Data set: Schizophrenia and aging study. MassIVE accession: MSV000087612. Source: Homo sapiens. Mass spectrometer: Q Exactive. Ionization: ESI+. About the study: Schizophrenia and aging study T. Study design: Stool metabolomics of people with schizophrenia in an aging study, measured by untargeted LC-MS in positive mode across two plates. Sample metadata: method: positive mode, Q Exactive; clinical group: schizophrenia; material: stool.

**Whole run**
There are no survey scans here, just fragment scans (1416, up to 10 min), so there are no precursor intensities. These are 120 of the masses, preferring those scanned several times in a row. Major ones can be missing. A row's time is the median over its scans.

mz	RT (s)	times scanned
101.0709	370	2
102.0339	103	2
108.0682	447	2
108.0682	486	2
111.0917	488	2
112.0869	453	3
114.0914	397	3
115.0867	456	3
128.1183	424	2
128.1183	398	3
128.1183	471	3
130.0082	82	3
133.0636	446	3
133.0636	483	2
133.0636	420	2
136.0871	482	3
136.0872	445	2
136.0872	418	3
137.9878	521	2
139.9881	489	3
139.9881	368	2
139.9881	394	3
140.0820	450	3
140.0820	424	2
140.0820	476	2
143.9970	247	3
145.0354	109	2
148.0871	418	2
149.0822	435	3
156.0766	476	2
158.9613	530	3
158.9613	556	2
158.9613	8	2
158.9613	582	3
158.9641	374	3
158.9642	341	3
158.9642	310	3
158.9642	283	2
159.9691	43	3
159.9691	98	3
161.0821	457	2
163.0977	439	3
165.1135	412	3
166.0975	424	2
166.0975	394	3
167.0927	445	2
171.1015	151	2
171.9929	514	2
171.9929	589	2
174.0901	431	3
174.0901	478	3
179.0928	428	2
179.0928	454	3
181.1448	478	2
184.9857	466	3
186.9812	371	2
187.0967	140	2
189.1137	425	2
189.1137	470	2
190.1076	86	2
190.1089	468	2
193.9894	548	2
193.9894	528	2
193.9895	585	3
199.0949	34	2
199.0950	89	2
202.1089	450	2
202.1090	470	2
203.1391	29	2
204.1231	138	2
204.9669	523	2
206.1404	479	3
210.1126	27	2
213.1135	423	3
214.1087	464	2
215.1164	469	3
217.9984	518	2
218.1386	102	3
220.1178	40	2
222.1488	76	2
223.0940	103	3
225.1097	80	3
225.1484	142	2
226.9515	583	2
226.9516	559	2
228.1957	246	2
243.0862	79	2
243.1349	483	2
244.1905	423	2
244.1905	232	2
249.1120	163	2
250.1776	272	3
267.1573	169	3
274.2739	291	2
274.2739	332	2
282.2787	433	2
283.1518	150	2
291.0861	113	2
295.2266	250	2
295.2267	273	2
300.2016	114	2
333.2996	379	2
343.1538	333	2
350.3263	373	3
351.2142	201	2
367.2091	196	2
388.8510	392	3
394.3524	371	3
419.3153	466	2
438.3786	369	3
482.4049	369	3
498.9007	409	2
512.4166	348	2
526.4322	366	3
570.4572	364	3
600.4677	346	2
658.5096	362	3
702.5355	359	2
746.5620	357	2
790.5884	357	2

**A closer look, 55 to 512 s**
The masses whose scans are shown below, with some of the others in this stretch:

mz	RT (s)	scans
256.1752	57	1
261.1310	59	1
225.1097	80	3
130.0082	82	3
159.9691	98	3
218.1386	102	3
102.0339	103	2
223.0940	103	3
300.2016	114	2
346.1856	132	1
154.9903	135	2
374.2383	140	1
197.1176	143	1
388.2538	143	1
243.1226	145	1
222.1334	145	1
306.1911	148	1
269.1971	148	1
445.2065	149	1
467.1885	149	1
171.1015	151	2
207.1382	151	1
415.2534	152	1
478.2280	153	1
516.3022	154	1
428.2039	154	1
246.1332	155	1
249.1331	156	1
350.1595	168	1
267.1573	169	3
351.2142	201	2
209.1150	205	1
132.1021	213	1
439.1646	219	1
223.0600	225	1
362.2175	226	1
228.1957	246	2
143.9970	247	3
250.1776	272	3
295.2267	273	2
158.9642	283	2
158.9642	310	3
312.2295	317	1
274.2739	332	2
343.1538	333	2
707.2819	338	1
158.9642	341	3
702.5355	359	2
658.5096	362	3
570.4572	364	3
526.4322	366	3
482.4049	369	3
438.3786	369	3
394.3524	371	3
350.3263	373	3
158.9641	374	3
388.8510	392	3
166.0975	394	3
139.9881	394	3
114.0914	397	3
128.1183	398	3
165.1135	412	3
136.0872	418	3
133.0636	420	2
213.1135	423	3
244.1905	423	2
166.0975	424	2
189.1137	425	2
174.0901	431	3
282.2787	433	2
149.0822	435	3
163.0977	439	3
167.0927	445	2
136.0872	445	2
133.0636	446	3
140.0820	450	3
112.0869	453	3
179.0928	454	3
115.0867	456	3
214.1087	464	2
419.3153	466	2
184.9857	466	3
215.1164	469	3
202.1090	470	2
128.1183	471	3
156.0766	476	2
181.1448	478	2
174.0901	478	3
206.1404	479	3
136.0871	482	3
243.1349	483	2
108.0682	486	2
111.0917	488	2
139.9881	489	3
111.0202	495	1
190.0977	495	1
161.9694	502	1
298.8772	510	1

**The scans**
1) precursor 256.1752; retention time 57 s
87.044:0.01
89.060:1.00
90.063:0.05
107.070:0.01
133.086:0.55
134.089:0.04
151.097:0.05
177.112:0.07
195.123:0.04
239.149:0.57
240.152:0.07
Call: Assigned ions: 239.149 C10H23O6+, 177.112 C8H17O4+, 151.097 C6H15O4+, 133.086 C6H13O3+, 89.060 C4H9O2+. pentaethylene glycol, OCCOCCOCCOCCOCCO; C10H22O6, [M+NH4]+. No standard was run.
Possible structures for C10H22O6 [M+NH4]+ (probability):
  pentaethylene glycol, OCCOCCOCCOCCOCCO, p=0.91
  not listed, p=0.09

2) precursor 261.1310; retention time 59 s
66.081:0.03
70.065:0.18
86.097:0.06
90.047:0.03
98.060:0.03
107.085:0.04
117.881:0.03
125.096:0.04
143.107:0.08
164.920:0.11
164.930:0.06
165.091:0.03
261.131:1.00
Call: Appears at about the same time as scan 1, and the two masses fit one molecule, C10H22O6, as [M+NH4]+ there and [M+Na]+ here. Without that clue: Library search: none. No confident formula. Fragments with one fitting formula: 125.096 C8H13O+, 107.085 C8H11+, 98.060 C5H8NO+, 86.097 C5H12N+, 70.065 C4H8N+. Often a marker: 86.097 (leucine or isoleucine immonium), 70.065 (proline immonium); isomers are possible.

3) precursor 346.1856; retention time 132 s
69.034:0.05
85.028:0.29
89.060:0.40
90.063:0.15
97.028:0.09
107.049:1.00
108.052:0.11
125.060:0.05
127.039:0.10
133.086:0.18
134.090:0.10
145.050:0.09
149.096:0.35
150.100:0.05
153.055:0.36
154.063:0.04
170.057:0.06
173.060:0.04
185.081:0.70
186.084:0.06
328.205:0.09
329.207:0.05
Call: Peaks explained: 185.081 C9H13O4+, 153.055 C8H9O3+, 149.096 C10H13O+, 107.049 C7H7O+, 89.060 C4H9O2+, 85.028 C4H5O2+. Likely CC(O)CCc1ccc(OC2OC(CO)C(O)C(O)C2O)cc1 or a close isomer (C16H24O7, [M+NH4]+).

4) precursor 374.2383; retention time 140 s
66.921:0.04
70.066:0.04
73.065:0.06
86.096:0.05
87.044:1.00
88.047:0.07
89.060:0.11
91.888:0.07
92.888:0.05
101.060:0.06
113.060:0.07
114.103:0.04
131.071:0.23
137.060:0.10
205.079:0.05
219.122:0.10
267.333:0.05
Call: Peaks explained: 137.060 C8H9O2+, 131.071 C6H11O3+, 113.060 C6H9O2+, 101.060 C5H9O2+, 89.060 C4H9O2+, 87.044 C4H7O2+. Ion formula probably C15H36NO9+.
Possible structures for C15H32O9 [M+NH4]+ (probability):
  COC(O)COCCOCCOCCOCCOCCOCCO, p=0.41
  not listed, p=0.59

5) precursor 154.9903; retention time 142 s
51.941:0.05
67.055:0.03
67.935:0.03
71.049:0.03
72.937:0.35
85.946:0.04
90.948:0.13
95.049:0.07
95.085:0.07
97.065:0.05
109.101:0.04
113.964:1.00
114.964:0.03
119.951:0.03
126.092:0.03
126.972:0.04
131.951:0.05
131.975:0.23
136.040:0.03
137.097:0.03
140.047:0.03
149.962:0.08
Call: Reads as inorganic or metal-containing ion.

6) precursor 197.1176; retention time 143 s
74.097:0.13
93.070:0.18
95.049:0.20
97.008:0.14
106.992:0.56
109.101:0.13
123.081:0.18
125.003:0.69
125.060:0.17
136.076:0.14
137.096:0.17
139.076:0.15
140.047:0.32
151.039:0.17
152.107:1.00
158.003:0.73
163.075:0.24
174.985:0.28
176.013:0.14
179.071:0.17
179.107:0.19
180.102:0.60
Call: Ion formula probably C11H17O3+. This scan alone may not settle the call. Much of the strong signal is not assigned to this ion.

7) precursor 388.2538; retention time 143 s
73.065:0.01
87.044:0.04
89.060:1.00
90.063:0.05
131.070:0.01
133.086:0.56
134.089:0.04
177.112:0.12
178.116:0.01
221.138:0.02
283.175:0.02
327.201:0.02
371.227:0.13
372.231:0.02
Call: Assigned ions: 371.227 C16H35O9+, 133.086 C6H13O3+, 89.060 C4H9O2+. [M+NH4]+ of C16H34O9, probably Octaethylene glycol, OCCOCCOCCOCCOCCOCCOCCOCCO.
Possible structures for C16H34O9 [M+NH4]+ (probability):
  Octaethylene glycol, OCCOCCOCCOCCOCCOCCOCCOCCO, p=0.90
  not listed, p=0.10

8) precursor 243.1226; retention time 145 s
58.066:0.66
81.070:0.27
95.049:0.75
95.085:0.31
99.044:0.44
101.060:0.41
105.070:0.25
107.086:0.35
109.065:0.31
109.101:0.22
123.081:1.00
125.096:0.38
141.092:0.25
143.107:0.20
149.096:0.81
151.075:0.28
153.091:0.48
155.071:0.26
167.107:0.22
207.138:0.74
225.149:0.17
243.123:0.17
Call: Peaks explained: 149.096 C10H13O+, 123.081 C8H11O+. C12H19O5+; most likely C12H18O5 as [M+H]+. No structure assigned.

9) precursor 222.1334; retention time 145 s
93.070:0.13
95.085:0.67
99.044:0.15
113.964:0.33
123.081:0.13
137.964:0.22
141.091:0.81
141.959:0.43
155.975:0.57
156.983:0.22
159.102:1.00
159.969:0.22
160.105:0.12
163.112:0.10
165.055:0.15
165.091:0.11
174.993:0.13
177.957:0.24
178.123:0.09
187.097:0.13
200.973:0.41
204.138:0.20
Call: Peaks explained: 159.102 C8H15O3+, 141.091 C8H13O2+. C9H20NO5+; most likely C9H16O5 as [M+NH4]+. No structure assigned.

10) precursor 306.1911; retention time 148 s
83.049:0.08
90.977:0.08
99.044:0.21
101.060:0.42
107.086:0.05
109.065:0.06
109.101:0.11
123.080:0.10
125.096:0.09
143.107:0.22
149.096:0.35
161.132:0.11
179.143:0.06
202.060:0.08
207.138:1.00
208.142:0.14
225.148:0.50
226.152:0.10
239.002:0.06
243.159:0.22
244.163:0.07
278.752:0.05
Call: Fragments: 225.148 C13H21O3+, 207.138 C13H19O2+, 101.060 C5H9O2+. C14H28NO6+; most likely C14H24O6 as [M+NH4]+. No structure assigned.

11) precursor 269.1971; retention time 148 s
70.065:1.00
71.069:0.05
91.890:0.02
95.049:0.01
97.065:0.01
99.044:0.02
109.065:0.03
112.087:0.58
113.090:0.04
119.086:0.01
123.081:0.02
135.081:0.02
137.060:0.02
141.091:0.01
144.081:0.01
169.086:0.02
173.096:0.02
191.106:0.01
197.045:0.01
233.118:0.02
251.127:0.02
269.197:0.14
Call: Fragments: 112.087 C5H10N3+, 70.065 C4H8N+. Ion formula probably C13H25N4O2+.

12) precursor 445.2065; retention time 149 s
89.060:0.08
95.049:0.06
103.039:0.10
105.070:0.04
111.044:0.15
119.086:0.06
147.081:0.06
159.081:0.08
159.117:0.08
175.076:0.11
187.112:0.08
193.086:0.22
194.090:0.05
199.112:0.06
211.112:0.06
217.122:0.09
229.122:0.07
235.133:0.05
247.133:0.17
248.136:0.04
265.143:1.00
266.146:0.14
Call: Neutral losses: C6H12O6 (a hexose) to 265.143. C21H32O10, [M+H]+: CC(C=CC1(O)C2(C)COC1(C)CC(OC1OC(CO)C(O)C(O)C1O)C2)=CC(=O)O or an isomer (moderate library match).

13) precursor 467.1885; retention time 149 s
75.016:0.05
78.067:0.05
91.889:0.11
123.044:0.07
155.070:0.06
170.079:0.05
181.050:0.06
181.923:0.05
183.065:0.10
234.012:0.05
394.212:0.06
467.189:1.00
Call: Elutes with scan 12, and the two masses fit one molecule, C21H32O10, as [M+H]+ there and [M+Na]+ here. The ion is then C21H32NaO10+.

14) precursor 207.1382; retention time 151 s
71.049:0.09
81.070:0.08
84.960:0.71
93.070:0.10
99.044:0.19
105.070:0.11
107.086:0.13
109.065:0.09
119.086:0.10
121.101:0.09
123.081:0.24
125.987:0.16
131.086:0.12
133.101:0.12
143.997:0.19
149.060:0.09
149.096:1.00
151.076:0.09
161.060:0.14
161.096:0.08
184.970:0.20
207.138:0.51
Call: Assigned product ions: 149.096 C10H13O+, 123.081 C8H11O+, 99.044 C5H7O2+. C13H19O2+; most likely C13H18O2 as [M+H]+. No structure assigned.
Possible structures for C13H18O2 [M+H]+ (probability):
  3,5,5-trimethyl-4-[(E)-3-oxobut-1-enyl]cyclohex-3-en-1-one, CC(=O)C=CC1=C(C)CC(=O)CC1(C)C, p=0.07
  4-Oxo-b-ionone, CC(=O)C=CC1=C(C)C(=O)CCC1(C)C, p=0.03
  not listed, p=0.90

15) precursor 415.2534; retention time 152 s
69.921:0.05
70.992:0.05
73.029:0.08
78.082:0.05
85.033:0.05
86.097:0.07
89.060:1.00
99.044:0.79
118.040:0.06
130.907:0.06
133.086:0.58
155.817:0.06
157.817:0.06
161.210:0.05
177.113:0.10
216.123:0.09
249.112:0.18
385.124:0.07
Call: Assigned product ions: 177.113 C8H17O4+, 133.086 C6H13O3+, 99.044 C5H7O2+, 89.060 C4H9O2+. [M+H]+ of C18H38O10, probably Nonaethylene glycol, OCCOCCOCCOCCOCCOCCOCCOCCOCCO.
Possible structures for C18H38O10 [M+H]+ (probability):
  Nonaethylene glycol, OCCOCCOCCOCCOCCOCCOCCOCCOCCO, p=0.77
  not listed, p=0.23

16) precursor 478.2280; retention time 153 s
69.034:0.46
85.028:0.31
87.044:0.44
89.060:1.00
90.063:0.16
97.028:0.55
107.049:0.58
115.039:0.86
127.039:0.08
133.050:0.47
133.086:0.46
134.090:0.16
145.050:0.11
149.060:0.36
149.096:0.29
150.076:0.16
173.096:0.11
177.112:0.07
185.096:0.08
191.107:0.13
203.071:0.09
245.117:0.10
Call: Fragment formulas: 133.086 C6H13O3+, 133.050 C5H9O4+, 115.039 C5H7O3+, 107.049 C7H7O+, 97.028 C5H5O2+, 89.060 C4H9O2+. Tentatively CC(CCc1ccc(O)cc1)OC1OC(COC2OCC(O)(CO)C2O)C(O)C(O)C1O or a related isomer (C21H32O11, [M+NH4]+). Likely class: Fatty Acyls.

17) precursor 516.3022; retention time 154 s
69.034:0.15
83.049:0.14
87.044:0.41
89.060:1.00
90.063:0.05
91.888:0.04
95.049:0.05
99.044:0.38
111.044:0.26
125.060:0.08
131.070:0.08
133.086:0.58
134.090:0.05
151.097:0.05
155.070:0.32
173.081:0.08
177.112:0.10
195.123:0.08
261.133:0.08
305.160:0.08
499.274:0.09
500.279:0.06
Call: Peaks explained: 133.086 C6H13O3+, 99.044 C5H7O2+, 89.060 C4H9O2+, 87.044 C4H7O2+. Ion formula probably C22H46NO12+.
Possible structures for C22H42O12 [M+NH4]+ (probability):
  OCCOCCOCCOCCOC1COC2C(OCCOCCOCCOCCO)COC12, p=0.28
  O=C(CCCCC(=O)OCCOCCOCCOCCO)OCCOCCOCCOCCO, p=0.06
  OCCOCCOCCOCCOCCOC1COC2C(OCCOCCOCCO)COC12 (in silico), p=0.03
  not listed, p=0.63

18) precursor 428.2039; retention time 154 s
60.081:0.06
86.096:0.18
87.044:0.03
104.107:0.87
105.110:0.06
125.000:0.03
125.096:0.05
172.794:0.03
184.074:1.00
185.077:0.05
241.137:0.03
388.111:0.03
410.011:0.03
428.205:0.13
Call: Fragments: 184.074 C5H15NO4P+, 104.107 C5H14NO+. Likely the lipid LPC 9:1;O2 (C17H34NO9P, [M+H]+).

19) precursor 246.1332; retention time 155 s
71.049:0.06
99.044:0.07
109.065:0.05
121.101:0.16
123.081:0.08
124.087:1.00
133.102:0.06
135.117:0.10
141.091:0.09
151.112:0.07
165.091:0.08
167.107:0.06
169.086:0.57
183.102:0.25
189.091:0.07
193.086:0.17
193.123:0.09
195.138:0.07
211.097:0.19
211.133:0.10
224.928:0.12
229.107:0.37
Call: Fragments: 229.107 C11H17O5+, 169.086 C9H13O3+. C11H20NO5+; most likely C11H16O5 as [M+NH4]+. No structure assigned.

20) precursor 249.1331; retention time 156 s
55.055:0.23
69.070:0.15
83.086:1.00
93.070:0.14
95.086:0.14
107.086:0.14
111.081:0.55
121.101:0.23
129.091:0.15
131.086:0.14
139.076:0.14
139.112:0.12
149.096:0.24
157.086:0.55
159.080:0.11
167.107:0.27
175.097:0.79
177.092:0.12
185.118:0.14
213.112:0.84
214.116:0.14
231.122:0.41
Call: Fragments: 213.112 C11H17O4+, 175.097 C8H15O4+, 83.086 C6H11+. Tentatively the lipid MG 8:1;O2 (C11H20O6, [M+H]+).

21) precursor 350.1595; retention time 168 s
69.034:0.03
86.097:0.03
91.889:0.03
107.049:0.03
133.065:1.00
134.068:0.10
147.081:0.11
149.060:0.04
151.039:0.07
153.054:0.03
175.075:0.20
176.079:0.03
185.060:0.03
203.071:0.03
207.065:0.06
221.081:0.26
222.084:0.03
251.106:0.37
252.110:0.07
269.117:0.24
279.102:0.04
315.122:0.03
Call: Peaks explained: 269.117 C17H17O3+, 251.106 C17H15O2+, 221.081 C12H13O4+, 175.075 C11H11O2+, 147.081 C10H11O+, 133.065 C9H9O+. Ion formula probably C18H24NO6+.

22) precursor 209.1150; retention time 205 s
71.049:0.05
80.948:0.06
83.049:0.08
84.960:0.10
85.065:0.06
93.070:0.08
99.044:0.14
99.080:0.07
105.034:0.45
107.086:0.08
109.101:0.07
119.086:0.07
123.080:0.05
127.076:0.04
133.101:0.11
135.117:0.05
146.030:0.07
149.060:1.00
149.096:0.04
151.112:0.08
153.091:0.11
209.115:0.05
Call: Ion formula probably C10H18NaO3+. This ion alone may not settle the call. Much of the strong signal is not assigned to this ion.

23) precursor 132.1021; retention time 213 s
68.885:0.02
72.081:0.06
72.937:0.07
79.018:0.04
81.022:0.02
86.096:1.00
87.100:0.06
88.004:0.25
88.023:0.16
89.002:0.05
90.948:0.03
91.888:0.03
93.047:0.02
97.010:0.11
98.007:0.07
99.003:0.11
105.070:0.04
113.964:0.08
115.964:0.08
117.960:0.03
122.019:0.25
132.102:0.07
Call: Assigned ions: 86.096 C5H12N+, 72.081 C4H10N+. Tentatively Leucine, CC(C)CC(N)C(=O)O or a related isomer (C6H13NO2, [M+H]+).

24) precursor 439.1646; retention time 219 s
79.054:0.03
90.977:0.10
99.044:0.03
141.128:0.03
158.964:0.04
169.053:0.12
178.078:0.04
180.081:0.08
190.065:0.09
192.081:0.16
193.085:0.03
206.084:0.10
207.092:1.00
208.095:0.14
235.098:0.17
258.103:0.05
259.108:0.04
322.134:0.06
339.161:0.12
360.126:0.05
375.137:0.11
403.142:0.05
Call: Assigned product ions: 339.161 C22H19N4+, 235.098 C14H11N4+, 207.092 C14H11N2+, 192.081 C14H10N+, 190.065 C14H8N+, 169.053 C8H10ClN2+. Tentatively CC(O)CCc1nc(Cl)c(CO)n1Cc1ccc(-c2ccccc2-c2nn[nH]n2)cc1 or a related isomer (C22H23ClN6O2, [M+H]+).
Possible structures for C22H23ClN6O2 [M+H]+ (probability):
  CC(O)CCc1nc(Cl)c(CO)n1Cc1ccc(-c2ccccc2-c2nn[nH]n2)cc1, p=0.41
  CCCC(O)c1nc(Cl)c(CO)n1Cc1ccc(-c2ccccc2-c2nn[nH]n2)cc1, p=0.06
  not listed, p=0.53

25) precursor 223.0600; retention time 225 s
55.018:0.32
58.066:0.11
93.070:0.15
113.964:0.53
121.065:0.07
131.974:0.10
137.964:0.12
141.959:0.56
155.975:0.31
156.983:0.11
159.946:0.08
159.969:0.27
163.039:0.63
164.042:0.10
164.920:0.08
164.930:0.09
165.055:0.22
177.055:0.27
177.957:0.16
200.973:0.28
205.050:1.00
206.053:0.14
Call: Assigned ions: 205.050 C11H9O4+, 163.039 C9H7O3+, 55.018 C3H3O+. C11H11O5+; most likely C11H10O5 as [M+H]+. No structure assigned.

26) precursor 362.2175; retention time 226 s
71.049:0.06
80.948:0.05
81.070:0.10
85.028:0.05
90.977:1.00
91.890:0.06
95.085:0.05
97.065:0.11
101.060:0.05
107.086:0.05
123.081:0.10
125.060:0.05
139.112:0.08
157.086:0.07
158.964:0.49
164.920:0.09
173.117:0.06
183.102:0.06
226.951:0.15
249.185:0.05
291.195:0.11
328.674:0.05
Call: Ion formula C17H32NO7+; adduct and structure open. This scan alone may not settle the call. Much of the strong signal is not assigned to this ion.

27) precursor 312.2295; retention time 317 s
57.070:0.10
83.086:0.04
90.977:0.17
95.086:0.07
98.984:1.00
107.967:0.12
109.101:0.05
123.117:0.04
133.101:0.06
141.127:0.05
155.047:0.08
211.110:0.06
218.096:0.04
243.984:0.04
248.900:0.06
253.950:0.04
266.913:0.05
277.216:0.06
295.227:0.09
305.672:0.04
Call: Fragment formulas: 155.047 C4H12O4P+, 98.984 H4O4P+, 95.086 C7H11+, 57.070 C4H9+. C14H35NO4P+; most likely C14H31O4P as [M+NH4]+. No structure assigned.
Possible structures for C14H31O4P [M+NH4]+ (probability):
  dibutyl hexyl phosphate, CCCCCCOP(=O)(OCCCC)OCCCC, p=0.27
  not listed, p=0.73

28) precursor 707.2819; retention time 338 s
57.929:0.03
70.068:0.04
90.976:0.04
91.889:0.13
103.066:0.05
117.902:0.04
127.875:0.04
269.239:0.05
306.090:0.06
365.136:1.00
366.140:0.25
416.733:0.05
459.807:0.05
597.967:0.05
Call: Tentatively Di(propylene glycol) dibenzoate, CC(COCC(C)OC(=O)c1ccccc1)OC(=O)c1ccccc1 (C20H22O5, [2M+Na]+). Likely class: Benzene and substituted derivatives. This ion alone may not settle the call.

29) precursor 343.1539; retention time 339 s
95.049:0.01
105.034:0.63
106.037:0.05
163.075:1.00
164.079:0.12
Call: Appears at about the same time as scan 28, and the two masses fit one molecule, C20H22O5, as [2M+Na]+ there and [M+H]+ here. Fragment formulas: 163.075 C10H11O2+, 105.034 C7H5O+. Tentatively Di(propylene glycol) dibenzoate, CC(COCC(C)OC(=O)c1ccccc1)OC(=O)c1ccccc1 (C20H22O5, [M+H]+). Likely class: Benzene and substituted derivatives.
Possible structures for C20H22O5 [M+H]+ (probability):
  Di(propylene glycol) dibenzoate, CC(COCC(C)OC(=O)c1ccccc1)OC(=O)c1ccccc1, p=0.61
  2-(2-benzoyloxypropoxy)propyl benzoate, CC(COC(=O)c1ccccc1)OCC(C)OC(=O)c1ccccc1, p=0.11
  3-(3-benzoyloxypropoxy)propyl benzoate, O=C(OCCCOCCCOC(=O)c1ccccc1)c1ccccc1, p=0.10
  2-(1-benzoyloxypropan-2-yloxy)propyl benzoate, CC(COC(=O)c1ccccc1)OC(C)COC(=O)c1ccccc1, p=0.09
  not listed, p=0.09

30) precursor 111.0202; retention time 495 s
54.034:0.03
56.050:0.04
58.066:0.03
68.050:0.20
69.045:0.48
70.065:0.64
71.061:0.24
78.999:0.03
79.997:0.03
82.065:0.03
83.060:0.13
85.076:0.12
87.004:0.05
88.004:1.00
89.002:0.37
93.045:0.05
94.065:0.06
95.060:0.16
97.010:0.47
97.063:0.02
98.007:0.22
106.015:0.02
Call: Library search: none. No confident formula.

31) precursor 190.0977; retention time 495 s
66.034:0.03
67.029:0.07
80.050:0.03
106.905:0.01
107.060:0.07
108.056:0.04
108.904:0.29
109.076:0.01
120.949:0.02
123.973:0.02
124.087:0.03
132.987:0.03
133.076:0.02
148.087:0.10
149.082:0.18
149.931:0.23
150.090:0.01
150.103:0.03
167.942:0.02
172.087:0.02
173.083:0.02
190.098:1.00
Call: Reads as inorganic or metal-containing ion. This scan alone may not settle the call.

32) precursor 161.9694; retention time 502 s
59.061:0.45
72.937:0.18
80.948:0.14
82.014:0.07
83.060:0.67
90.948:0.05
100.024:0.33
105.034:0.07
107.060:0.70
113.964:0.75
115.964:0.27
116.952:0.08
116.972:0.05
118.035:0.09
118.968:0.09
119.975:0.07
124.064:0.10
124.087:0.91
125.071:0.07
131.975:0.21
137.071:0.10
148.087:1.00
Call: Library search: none. No confident formula. Losses from the precursor: CH2O2 to 115.964.

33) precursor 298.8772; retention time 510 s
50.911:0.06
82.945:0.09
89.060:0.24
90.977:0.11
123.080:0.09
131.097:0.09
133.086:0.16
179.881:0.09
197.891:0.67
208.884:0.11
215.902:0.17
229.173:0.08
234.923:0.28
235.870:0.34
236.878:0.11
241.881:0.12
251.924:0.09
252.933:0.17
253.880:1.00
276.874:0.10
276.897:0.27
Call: Reads as inorganic or metal-containing ion.

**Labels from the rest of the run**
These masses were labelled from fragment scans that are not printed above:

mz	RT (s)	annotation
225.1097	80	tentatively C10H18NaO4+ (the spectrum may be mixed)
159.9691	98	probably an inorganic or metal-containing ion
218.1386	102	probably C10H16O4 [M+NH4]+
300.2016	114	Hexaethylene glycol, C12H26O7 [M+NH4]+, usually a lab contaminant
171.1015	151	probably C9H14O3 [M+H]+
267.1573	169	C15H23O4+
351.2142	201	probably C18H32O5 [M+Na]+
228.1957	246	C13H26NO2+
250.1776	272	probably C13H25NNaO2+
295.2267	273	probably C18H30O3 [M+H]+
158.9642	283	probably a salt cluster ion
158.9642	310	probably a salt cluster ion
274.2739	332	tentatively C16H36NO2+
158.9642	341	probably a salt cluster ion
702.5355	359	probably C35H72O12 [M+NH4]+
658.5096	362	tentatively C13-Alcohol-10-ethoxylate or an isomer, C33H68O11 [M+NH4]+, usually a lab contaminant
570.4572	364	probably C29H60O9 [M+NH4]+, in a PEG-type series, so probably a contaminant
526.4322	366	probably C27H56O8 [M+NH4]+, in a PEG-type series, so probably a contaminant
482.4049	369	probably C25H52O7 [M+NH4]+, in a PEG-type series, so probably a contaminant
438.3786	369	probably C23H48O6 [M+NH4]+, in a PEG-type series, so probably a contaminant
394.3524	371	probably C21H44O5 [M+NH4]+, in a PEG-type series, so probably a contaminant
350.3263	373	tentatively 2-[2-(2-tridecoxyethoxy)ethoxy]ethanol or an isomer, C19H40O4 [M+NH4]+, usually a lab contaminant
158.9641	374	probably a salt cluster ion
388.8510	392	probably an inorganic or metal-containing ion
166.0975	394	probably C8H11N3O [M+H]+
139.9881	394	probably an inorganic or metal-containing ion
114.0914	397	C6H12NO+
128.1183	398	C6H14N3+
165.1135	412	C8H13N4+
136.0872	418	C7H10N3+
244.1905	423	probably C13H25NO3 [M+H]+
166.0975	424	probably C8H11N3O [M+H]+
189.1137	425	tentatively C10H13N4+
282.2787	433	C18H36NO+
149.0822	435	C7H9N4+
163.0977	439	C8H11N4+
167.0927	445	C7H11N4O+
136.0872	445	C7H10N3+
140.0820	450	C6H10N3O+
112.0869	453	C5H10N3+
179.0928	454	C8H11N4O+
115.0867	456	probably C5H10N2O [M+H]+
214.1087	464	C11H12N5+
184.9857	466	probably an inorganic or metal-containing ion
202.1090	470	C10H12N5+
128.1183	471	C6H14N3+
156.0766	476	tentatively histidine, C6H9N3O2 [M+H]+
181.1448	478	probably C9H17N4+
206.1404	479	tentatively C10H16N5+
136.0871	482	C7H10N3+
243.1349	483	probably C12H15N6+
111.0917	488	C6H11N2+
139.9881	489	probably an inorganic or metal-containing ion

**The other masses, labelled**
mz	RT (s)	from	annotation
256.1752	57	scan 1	pentaethylene glycol, C10H22O6 [M+NH4]+, usually a lab contaminant
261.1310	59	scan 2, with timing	probably [M+Na]+ of the molecule that gives 256.1752 (pentaethylene glycol), usually a lab contaminant
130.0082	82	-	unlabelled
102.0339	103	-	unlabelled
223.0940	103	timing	probably [M+Na]+ of the molecule that gives 218.1386 (C10H16O4)
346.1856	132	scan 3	likely CC(O)CCc1ccc(OC2OC(CO)C(O)C(O)C2O)cc1 or an isomer, C16H24O7 [M+NH4]+
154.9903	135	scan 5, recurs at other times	probably an inorganic or metal-containing ion (perhaps background, or a peak's tail)
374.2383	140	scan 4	tentatively C15H36NO9+
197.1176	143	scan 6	tentatively C11H17O3+ (the spectrum may be mixed)
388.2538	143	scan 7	likely Octaethylene glycol, C16H34O9 [M+NH4]+, usually a lab contaminant
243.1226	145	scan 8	probably C12H18O5 [M+H]+
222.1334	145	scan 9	probably C9H16O5 [M+NH4]+
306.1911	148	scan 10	probably C14H24O6 [M+NH4]+
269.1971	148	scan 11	tentatively C13H25N4O2+
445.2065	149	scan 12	tentatively CC(C=CC1(O)C2(C)COC1(C)CC(OC1OC(CO)C(O)C(O)C1O)C2)=CC(=O)O or an isomer, C21H32O10 [M+H]+
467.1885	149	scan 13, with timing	probably [M+Na]+ of the molecule that gives 445.2065 (C21H32O10)
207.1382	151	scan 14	probably C13H18O2 [M+H]+
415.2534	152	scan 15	likely Nonaethylene glycol, C18H38O10 [M+H]+, usually a lab contaminant
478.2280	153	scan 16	tentatively CC(CCc1ccc(O)cc1)OC1OC(COC2OCC(O)(CO)C2O)C(O)C(O)C1O or an isomer, C21H32O11 [M+NH4]+
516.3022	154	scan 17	tentatively C22H46NO12+, in a PEG-type series, so probably a contaminant
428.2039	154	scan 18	likely LPC 9:1;O2, C17H34NO9P [M+H]+
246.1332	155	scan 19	probably C11H16O5 [M+NH4]+
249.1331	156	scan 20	tentatively MG 8:1;O2, C11H20O6 [M+H]+
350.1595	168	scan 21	tentatively C18H24NO6+
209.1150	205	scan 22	tentatively C10H18NaO3+ (the spectrum may be mixed)
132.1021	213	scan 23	tentatively Leucine or an isomer, C6H13NO2 [M+H]+
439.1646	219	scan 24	tentatively CC(O)CCc1nc(Cl)c(CO)n1Cc1ccc(-c2ccccc2-c2nn[nH]n2)cc1 or an isomer, C22H23ClN6O2 [M+H]+
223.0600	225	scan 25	probably C11H10O5 [M+H]+
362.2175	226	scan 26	probably C17H32NO7+ (the spectrum may be mixed)
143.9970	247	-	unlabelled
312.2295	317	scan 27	probably C14H31O4P [M+NH4]+
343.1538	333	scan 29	tentatively Di(propylene glycol) dibenzoate, C20H22O5 [M+H]+, usually a lab contaminant
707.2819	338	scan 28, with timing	probably [2M+Na]+ of the molecule that gives 343.1538 (tentatively Di(propylene glycol) dibenzoate), usually a lab contaminant
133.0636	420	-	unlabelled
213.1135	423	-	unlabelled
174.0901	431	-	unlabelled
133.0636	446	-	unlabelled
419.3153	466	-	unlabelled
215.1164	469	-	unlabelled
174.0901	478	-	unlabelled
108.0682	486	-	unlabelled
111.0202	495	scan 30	unlabelled
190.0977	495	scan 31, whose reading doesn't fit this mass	unlabelled
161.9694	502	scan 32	unlabelled
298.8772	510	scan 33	probably an inorganic or metal-containing ion

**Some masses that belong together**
- At 57 s, 2 masses probably come from one molecule, pentaethylene glycol (C10H22O6), usually a lab contaminant: 256.1752 [M+NH4]+ and 261.1310 [M+Na]+.
- At 102 s, 2 masses probably come from one molecule, C10H16O4: 218.1386 [M+NH4]+ and 223.0940 [M+Na]+.
- At 149 s, 2 masses probably come from one molecule, tentatively CC(C=CC1(O)C2(C)COC1(C)CC(OC1OC(CO)C(O)C(O)C1O)C2)=CC(=O)O or an isomer (C21H32O10): 445.2065 [M+H]+ and 467.1885 [M+Na]+.
- At 333 s, 2 masses probably come from one molecule, tentatively Di(propylene glycol) dibenzoate (C20H22O5), usually a lab contaminant: 343.1538 [M+H]+ and 707.2819 [2M+Na]+.